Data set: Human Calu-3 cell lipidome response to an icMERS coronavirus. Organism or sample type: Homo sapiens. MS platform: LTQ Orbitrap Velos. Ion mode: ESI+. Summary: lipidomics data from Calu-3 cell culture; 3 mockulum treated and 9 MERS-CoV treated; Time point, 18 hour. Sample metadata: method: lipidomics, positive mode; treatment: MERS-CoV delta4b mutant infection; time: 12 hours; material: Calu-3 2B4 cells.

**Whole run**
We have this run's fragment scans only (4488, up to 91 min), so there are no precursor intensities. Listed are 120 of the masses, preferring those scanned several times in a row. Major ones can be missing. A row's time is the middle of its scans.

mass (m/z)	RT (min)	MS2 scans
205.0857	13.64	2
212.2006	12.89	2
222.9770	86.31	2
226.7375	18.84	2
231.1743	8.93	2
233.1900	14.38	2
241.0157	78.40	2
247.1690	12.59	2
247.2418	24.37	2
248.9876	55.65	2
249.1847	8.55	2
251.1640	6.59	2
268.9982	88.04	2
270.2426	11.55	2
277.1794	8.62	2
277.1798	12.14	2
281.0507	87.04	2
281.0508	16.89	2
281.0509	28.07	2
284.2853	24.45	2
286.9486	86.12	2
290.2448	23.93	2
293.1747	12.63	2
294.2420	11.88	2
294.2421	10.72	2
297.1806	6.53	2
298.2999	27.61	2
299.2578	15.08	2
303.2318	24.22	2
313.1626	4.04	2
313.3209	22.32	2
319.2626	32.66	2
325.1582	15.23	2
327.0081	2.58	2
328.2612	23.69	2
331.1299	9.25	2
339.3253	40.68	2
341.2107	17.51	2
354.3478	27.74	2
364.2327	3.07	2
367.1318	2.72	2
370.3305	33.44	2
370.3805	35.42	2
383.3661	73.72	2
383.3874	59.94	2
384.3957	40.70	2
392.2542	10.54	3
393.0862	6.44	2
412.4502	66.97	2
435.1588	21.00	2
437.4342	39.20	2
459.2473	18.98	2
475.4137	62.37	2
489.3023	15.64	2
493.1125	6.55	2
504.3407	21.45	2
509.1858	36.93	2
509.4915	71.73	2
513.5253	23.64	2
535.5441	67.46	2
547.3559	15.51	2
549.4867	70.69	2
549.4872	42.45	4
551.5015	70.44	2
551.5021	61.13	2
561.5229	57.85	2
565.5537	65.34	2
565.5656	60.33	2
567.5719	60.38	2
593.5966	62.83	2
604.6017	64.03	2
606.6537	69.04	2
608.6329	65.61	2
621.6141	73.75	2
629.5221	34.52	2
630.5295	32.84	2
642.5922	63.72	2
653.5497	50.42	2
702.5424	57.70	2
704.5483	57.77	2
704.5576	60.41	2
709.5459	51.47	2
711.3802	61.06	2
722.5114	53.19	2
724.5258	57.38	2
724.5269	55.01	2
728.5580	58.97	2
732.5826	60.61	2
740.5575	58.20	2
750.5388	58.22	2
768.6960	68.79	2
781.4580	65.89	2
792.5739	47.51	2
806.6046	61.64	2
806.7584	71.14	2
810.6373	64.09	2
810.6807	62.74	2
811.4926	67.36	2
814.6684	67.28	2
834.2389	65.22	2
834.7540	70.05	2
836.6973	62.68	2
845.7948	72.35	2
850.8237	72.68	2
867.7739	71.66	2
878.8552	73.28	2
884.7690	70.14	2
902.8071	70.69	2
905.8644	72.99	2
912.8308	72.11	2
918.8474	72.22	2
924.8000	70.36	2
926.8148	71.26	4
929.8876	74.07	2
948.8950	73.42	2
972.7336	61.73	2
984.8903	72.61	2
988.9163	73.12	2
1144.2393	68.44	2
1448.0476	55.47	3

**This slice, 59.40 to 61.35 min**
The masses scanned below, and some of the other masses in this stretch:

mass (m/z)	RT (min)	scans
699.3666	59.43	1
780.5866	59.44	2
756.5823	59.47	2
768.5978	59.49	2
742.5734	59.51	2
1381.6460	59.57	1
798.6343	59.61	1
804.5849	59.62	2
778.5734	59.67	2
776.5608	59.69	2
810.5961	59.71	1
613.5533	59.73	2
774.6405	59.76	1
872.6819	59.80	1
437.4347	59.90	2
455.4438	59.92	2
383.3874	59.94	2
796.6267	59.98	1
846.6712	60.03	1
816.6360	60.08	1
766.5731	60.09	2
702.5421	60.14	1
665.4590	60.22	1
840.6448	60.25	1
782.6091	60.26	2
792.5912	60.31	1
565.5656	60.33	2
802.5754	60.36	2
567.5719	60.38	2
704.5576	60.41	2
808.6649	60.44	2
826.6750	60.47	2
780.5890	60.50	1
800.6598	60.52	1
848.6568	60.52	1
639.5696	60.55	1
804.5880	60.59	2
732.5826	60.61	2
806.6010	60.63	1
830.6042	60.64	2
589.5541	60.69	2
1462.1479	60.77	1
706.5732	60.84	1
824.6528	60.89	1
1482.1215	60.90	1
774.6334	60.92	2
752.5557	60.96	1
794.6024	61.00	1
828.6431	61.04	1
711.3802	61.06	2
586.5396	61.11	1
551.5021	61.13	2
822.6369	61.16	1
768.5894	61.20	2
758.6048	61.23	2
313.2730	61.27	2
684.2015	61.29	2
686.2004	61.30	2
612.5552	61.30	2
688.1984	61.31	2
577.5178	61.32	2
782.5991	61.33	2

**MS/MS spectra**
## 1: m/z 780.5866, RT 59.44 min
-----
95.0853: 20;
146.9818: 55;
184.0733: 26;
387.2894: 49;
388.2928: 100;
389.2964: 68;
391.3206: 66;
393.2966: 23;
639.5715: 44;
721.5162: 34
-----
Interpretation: Best ion formula, uncertain: C45H83NO7P+. A better scan would help confirm this.
Peaks:
95.0853 C7H11+
184.0733 C5H15NO4P+
387.2894 C25H39O3+
391.3206 C25H43O3+
639.5715 C43H75O3+
721.5162 C42H74O7P+

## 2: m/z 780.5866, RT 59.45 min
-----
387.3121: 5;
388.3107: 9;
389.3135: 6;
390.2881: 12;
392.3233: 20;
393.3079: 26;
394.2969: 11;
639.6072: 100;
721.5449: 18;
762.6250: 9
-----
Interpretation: Best ion formula, uncertain: C45H83NO7P+. Class: Glycerophospholipids. A better scan would help confirm this.
Peaks:
639.6072 C44H79O2+

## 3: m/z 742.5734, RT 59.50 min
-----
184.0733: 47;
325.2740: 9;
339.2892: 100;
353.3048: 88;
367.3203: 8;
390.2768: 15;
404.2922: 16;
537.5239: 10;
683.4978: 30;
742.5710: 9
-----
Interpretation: Best ion formula, uncertain: C42H81NO7P+.
Peaks:
184.0733 C5H15NO4P+
325.2740 C20H37O3+
339.2892 C21H39O3+
353.3048 C22H41O3+
367.3203 C23H43O3+
390.2768 C20H41NO4P+
404.2922 C21H43NO4P+
537.5239 C35H69O3+
742.5710 precursor

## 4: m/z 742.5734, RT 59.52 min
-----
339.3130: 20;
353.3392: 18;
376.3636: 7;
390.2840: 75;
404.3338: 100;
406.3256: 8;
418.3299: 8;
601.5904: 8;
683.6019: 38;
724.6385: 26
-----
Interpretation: Best ion formula, uncertain: C42H81NO7P+. A better scan would help confirm this.

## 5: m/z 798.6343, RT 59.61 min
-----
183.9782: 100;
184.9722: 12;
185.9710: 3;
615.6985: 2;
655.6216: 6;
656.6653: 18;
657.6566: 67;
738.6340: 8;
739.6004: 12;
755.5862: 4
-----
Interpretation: Best ion formula, uncertain: C46H89NO7P+. A better scan would help confirm this.

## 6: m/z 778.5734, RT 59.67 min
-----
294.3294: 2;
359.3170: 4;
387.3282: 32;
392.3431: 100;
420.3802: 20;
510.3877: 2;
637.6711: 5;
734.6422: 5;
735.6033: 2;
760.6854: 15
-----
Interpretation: Ion formula C45H81NO7P+; adduct and structure open. Class: Glycerophospholipids. A better scan would help confirm this.
Peaks:
359.3170 C21H43O4+

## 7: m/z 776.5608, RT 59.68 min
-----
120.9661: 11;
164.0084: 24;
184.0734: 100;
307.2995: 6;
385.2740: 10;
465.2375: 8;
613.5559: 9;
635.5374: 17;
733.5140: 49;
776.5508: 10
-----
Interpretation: Best ion formula, uncertain: C45H79NO7P+. A better scan would help confirm this.
Peaks:
184.0734 C5H15NO4P+
307.2995 C21H39O+
385.2740 C25H37O3+
613.5559 C41H73O3+
733.5140 C43H74O7P+
776.5508 precursor

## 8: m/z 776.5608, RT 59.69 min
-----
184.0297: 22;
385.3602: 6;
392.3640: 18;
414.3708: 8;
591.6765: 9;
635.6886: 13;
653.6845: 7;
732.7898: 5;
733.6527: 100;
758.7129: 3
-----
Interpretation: Best ion formula, uncertain: C45H79NO7P+. A better scan would help confirm this. Much of the strong signal is not assigned to this ion.

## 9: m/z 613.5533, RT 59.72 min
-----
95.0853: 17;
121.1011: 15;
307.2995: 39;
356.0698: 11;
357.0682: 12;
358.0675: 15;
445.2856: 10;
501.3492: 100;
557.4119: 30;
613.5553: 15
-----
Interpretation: Low-mass fragments fit 121.1011 C9H13+, 95.0853 C7H11+. No formula scored well. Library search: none.

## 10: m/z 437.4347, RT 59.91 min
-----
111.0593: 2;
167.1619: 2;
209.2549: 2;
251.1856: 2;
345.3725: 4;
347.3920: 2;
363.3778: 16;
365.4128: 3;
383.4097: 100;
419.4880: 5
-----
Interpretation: Best ion formula, uncertain: C29H57O2+. Another ion of the same compound would help confirm this. Much of the strong signal is not assigned to this ion.

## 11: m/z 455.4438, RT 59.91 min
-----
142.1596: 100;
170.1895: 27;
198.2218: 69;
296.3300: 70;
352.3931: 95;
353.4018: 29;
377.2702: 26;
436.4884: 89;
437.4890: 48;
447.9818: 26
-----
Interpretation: Low-mass fragments fit 142.1596 C9H20N+. No formula scored well. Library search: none.

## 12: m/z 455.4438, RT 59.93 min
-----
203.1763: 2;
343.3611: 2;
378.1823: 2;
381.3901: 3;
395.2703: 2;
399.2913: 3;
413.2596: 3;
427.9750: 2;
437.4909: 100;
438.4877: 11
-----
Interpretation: Best ion formula, uncertain: C29H59O3+. A better scan would help confirm this. Much of the strong signal is not assigned to this ion.

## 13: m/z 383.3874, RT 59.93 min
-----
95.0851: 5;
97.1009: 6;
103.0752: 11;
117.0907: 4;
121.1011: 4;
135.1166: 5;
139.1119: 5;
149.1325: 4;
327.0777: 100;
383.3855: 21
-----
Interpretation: Ion C25H51O2+, likely [M+H]+ of C25H50O2; structure open. Much of the strong signal is not assigned to this ion.

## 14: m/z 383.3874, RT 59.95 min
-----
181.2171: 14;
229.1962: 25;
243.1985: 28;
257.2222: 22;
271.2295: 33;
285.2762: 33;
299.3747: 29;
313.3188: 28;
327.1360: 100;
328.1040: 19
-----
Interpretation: Best ion formula, uncertain: C25H51O2+. A better scan would help confirm this. Much of the strong signal is not assigned to this ion.

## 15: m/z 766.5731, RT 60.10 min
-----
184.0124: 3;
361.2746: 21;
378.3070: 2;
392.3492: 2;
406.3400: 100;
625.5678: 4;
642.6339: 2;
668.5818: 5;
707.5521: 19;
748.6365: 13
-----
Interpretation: Ion formula C44H81NO7P+; adduct and structure open. A better scan would help confirm this. Much of the strong signal is not assigned to this ion.

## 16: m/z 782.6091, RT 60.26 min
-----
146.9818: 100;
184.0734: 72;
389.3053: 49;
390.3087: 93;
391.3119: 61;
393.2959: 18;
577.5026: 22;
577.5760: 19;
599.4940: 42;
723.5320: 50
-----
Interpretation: No formula scored well. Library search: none.

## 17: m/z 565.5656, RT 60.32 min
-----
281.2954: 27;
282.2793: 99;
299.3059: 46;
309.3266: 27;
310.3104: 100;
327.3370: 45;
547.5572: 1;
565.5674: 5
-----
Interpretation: Likely N-[2-(hexadecanoylamino)ethyl]octadecanamide, CCCCCCCCCCCCCCCCCC(=O)NCCNC(=O)CCCCCCCCCCCCCCC or a close isomer (C36H72N2O2, [M+H]+). Class: Fatty Acyls.
Peaks:
281.2954 C18H37N2+
282.2793 C18H36NO+
299.3059 C18H39N2O+
309.3266 C20H41N2+
310.3104 C20H40NO+
327.3370 C20H43N2O+
565.5674 precursor

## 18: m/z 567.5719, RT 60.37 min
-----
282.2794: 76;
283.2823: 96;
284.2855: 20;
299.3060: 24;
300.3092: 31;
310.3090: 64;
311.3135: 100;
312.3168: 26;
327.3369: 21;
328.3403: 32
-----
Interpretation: Ion formula C36H73N2O2+; adduct and structure open. The selected precursor is its M+2 isotope peak.

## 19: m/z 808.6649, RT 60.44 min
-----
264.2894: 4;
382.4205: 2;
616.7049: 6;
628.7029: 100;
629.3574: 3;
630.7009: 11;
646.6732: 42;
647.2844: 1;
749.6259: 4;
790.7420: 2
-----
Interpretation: Ion formula C48H90NO8+; adduct and structure open. A better scan would help confirm this. Much of the strong signal is not assigned to this ion.

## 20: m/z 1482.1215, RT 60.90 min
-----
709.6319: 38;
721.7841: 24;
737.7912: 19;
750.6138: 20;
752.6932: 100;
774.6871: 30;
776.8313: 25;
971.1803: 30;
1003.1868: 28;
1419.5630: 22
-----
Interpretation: Best ion formula, uncertain: C82H160N2NaO14P2+. Another ion of the same compound would help confirm this. Much of the strong signal is not assigned to this ion.

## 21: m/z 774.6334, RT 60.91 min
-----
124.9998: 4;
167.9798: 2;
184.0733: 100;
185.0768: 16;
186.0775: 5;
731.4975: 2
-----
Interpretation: Level 3: PC O-36:1 | C44H88NO7P | [M+H]+.
Peaks:
184.0733 C5H15NO4P+

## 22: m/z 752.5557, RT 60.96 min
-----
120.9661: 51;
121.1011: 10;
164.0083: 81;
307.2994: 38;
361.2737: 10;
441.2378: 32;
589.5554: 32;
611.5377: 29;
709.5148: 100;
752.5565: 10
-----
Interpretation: Likely the lipid PE O-36:2 (C41H80NO7P, [M+Na]+). Another ion of the same compound would help confirm this.
Peaks:
121.1011 C9H13+
164.0083 C2H8NNaO4P+
307.2994 C21H39O+
361.2737 C23H37O3+
441.2378 C21H39NaO6P+
611.5377 C39H72NaO3+
709.5148 C39H75NaO7P+
752.5565 precursor

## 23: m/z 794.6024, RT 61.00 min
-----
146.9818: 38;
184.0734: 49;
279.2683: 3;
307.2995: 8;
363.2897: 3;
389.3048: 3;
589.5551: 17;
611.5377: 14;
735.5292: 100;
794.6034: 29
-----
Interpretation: A weak lead: PC O-36:2, C44H86NO7P, [M+Na]+.
Peaks:
146.9818 C2H5NaO4P+
307.2995 C21H39O+
735.5292 C41H77NaO7P+
794.6034 precursor

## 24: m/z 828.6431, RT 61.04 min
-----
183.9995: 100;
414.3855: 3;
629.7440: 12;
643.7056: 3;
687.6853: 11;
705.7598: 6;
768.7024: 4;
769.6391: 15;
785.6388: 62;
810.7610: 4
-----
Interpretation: Best ion formula, uncertain: C47H91NO8P+. A better scan would help confirm this.
Peaks:
183.9995 C3H7NO6P+
785.6388 C46H90O7P+

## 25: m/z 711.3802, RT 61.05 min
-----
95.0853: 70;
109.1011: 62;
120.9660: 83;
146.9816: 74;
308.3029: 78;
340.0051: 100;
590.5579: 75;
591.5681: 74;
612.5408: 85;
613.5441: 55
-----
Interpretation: Low-mass fragments fit 109.1011 C8H13+, 95.0853 C7H11+. No formula scored well. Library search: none.

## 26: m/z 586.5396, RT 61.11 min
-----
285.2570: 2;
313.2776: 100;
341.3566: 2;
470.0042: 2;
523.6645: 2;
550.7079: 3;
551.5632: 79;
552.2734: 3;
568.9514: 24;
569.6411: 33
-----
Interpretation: Ion formula C35H72NO5+; adduct and structure open. Much of the strong signal is not assigned to this ion.

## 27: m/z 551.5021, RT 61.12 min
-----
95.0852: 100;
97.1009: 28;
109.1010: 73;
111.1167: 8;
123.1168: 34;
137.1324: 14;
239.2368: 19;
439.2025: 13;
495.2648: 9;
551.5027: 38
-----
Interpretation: Ion formula C35H67O4+; adduct and structure open. Class: Glycerolipids.
Peaks:
95.0852 C7H11+
97.1009 C7H13+
109.1010 C8H13+
111.1167 C8H15+
123.1168 C9H15+
137.1324 C10H17+
239.2368 C16H31O+
551.5027 precursor

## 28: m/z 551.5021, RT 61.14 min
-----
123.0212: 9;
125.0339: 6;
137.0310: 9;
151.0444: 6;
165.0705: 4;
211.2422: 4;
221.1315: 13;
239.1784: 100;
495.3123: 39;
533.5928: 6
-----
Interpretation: Ion formula C35H67O4+; adduct and structure open. A better scan would help confirm this.
Peaks:
239.1784 C18H23+

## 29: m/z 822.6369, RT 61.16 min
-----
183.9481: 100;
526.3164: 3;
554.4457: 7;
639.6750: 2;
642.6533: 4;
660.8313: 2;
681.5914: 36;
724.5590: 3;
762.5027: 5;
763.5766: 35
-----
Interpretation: Best ion formula, uncertain: C48H89NO7P+. A better scan would help confirm this. Much of the strong signal is not assigned to this ion.

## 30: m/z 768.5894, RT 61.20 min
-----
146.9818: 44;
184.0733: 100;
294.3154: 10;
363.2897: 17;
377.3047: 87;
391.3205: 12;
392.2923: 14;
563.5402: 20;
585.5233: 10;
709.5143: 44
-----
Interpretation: Best ion formula, uncertain: C44H83NO7P+. A better scan would help confirm this.
Peaks:
184.0733 C5H15NO4P+
294.3154 C20H40N+
363.2897 C23H39O3+
377.3047 C24H41O3+
391.3205 C25H43O3+
392.2923 C20H43NO4P+
563.5402 C37H71O3+
585.5233 C39H69O3+
709.5143 C41H74O7P+

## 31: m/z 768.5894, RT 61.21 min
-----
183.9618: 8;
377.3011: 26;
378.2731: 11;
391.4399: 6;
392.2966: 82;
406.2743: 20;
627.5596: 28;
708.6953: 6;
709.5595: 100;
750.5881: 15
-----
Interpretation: Best ion formula, uncertain: C44H83NO7P+.

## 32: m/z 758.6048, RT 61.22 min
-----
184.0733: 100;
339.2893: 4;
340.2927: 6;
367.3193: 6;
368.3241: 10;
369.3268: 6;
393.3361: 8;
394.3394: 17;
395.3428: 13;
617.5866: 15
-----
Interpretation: Best ion formula, uncertain: C43H85NO7P+. Class: Glycerophospholipids.
Peaks:
184.0733 C5H15NO4P+
339.2893 C21H39O3+
367.3193 C23H43O3+
393.3361 C25H45O3+
617.5866 C41H77O3+

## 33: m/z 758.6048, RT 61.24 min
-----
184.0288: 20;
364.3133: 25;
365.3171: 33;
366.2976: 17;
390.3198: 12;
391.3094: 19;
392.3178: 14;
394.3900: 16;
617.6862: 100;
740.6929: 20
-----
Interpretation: Best ion formula, uncertain: C43H85NO7P+. A better scan would help confirm this.

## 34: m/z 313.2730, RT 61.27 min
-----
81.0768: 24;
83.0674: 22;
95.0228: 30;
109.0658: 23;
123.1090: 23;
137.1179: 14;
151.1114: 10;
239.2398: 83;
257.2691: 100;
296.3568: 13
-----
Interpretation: Best ion formula, uncertain: C19H37O3+. A better scan would help confirm this.

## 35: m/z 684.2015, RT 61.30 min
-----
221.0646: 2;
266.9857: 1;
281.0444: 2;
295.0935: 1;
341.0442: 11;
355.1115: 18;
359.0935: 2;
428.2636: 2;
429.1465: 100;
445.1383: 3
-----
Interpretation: Reads as siloxane background ion. A better scan would help confirm this.

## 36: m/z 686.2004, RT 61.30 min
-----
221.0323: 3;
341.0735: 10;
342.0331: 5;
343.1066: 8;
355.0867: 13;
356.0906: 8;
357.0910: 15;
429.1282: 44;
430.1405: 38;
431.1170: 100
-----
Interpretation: Reads as siloxane background ion. A better scan would help confirm this.

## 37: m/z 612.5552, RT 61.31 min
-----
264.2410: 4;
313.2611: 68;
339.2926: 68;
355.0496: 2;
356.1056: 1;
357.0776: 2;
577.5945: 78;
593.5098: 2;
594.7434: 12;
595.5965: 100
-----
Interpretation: Best ion formula, uncertain: C37H74NO5+. Much of the strong signal is not assigned to this ion.

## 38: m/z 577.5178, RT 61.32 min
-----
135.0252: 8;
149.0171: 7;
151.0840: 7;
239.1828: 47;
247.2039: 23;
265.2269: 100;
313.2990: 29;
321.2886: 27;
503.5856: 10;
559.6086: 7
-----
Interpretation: Best ion formula, uncertain: C37H69O4+. A better scan would help confirm this.

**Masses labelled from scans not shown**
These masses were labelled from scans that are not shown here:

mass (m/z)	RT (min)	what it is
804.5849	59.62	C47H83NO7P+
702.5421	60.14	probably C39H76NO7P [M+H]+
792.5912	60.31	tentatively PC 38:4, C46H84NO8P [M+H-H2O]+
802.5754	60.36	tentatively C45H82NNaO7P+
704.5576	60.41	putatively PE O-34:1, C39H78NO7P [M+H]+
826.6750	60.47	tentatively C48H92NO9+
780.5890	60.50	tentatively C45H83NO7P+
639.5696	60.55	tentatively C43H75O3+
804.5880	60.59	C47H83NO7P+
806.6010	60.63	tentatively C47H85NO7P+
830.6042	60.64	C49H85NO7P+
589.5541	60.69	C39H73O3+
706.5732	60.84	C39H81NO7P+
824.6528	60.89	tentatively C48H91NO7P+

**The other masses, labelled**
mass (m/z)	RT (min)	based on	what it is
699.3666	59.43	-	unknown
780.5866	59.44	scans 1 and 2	tentatively C45H83NO7P+
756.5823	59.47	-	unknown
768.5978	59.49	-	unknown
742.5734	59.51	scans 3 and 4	tentatively C42H81NO7P+
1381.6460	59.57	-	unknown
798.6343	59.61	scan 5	tentatively C46H89NO7P+
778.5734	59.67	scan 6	probably C45H81NO7P+
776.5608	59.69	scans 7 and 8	tentatively C45H79NO7P+
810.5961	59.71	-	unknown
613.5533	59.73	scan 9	unknown
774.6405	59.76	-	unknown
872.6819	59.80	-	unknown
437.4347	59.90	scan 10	tentatively C29H57O2+ (the spectrum may be mixed)
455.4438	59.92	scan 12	tentatively C29H59O3+ (the spectrum may be mixed)
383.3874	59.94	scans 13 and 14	probably C25H50O2 [M+H]+ (the spectrum may be mixed)
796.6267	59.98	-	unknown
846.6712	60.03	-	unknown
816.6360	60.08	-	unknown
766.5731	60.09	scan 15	probably C44H81NO7P+ (the spectrum may be mixed)
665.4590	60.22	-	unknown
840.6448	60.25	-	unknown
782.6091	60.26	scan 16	unknown
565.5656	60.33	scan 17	likely N-[2-(hexadecanoylamino)ethyl]octadecanamide or an isomer, C36H72N2O2 [M+H]+, usually a lab contaminant
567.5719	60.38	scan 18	perhaps an isotope peak of C36H73N2O2+
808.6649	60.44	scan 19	probably C48H90NO8+ (the spectrum may be mixed)
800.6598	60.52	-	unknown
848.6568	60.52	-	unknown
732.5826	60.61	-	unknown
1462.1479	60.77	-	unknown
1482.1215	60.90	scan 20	tentatively C82H160N2NaO14P2+ (the spectrum may be mixed)
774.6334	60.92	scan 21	PC O-36:1, C44H88NO7P [M+H]+
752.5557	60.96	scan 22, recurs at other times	likely PE O-36:2, C41H80NO7P [M+Na]+ (perhaps background, or a peak's tail)
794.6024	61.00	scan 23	tentatively PC O-36:2, C44H86NO7P [M+Na]+
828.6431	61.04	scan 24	tentatively C47H91NO8P+
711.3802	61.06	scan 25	unknown
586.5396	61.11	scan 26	probably C35H72NO5+ (the spectrum may be mixed)
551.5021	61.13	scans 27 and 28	C35H67O4+
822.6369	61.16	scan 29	tentatively C48H89NO7P+ (the spectrum may be mixed)
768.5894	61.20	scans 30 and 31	tentatively C44H83NO7P+
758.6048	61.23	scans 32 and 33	tentatively C43H85NO7P+
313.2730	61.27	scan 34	tentatively C19H37O3+
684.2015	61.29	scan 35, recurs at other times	probably a siloxane background ion (perhaps background, or a peak's tail)
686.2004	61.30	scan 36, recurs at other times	probably a siloxane background ion (perhaps background, or a peak's tail)
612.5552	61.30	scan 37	tentatively C37H74NO5+ (the spectrum may be mixed)
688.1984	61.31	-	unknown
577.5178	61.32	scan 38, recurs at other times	tentatively C37H69O4+ (perhaps background, or a peak's tail)
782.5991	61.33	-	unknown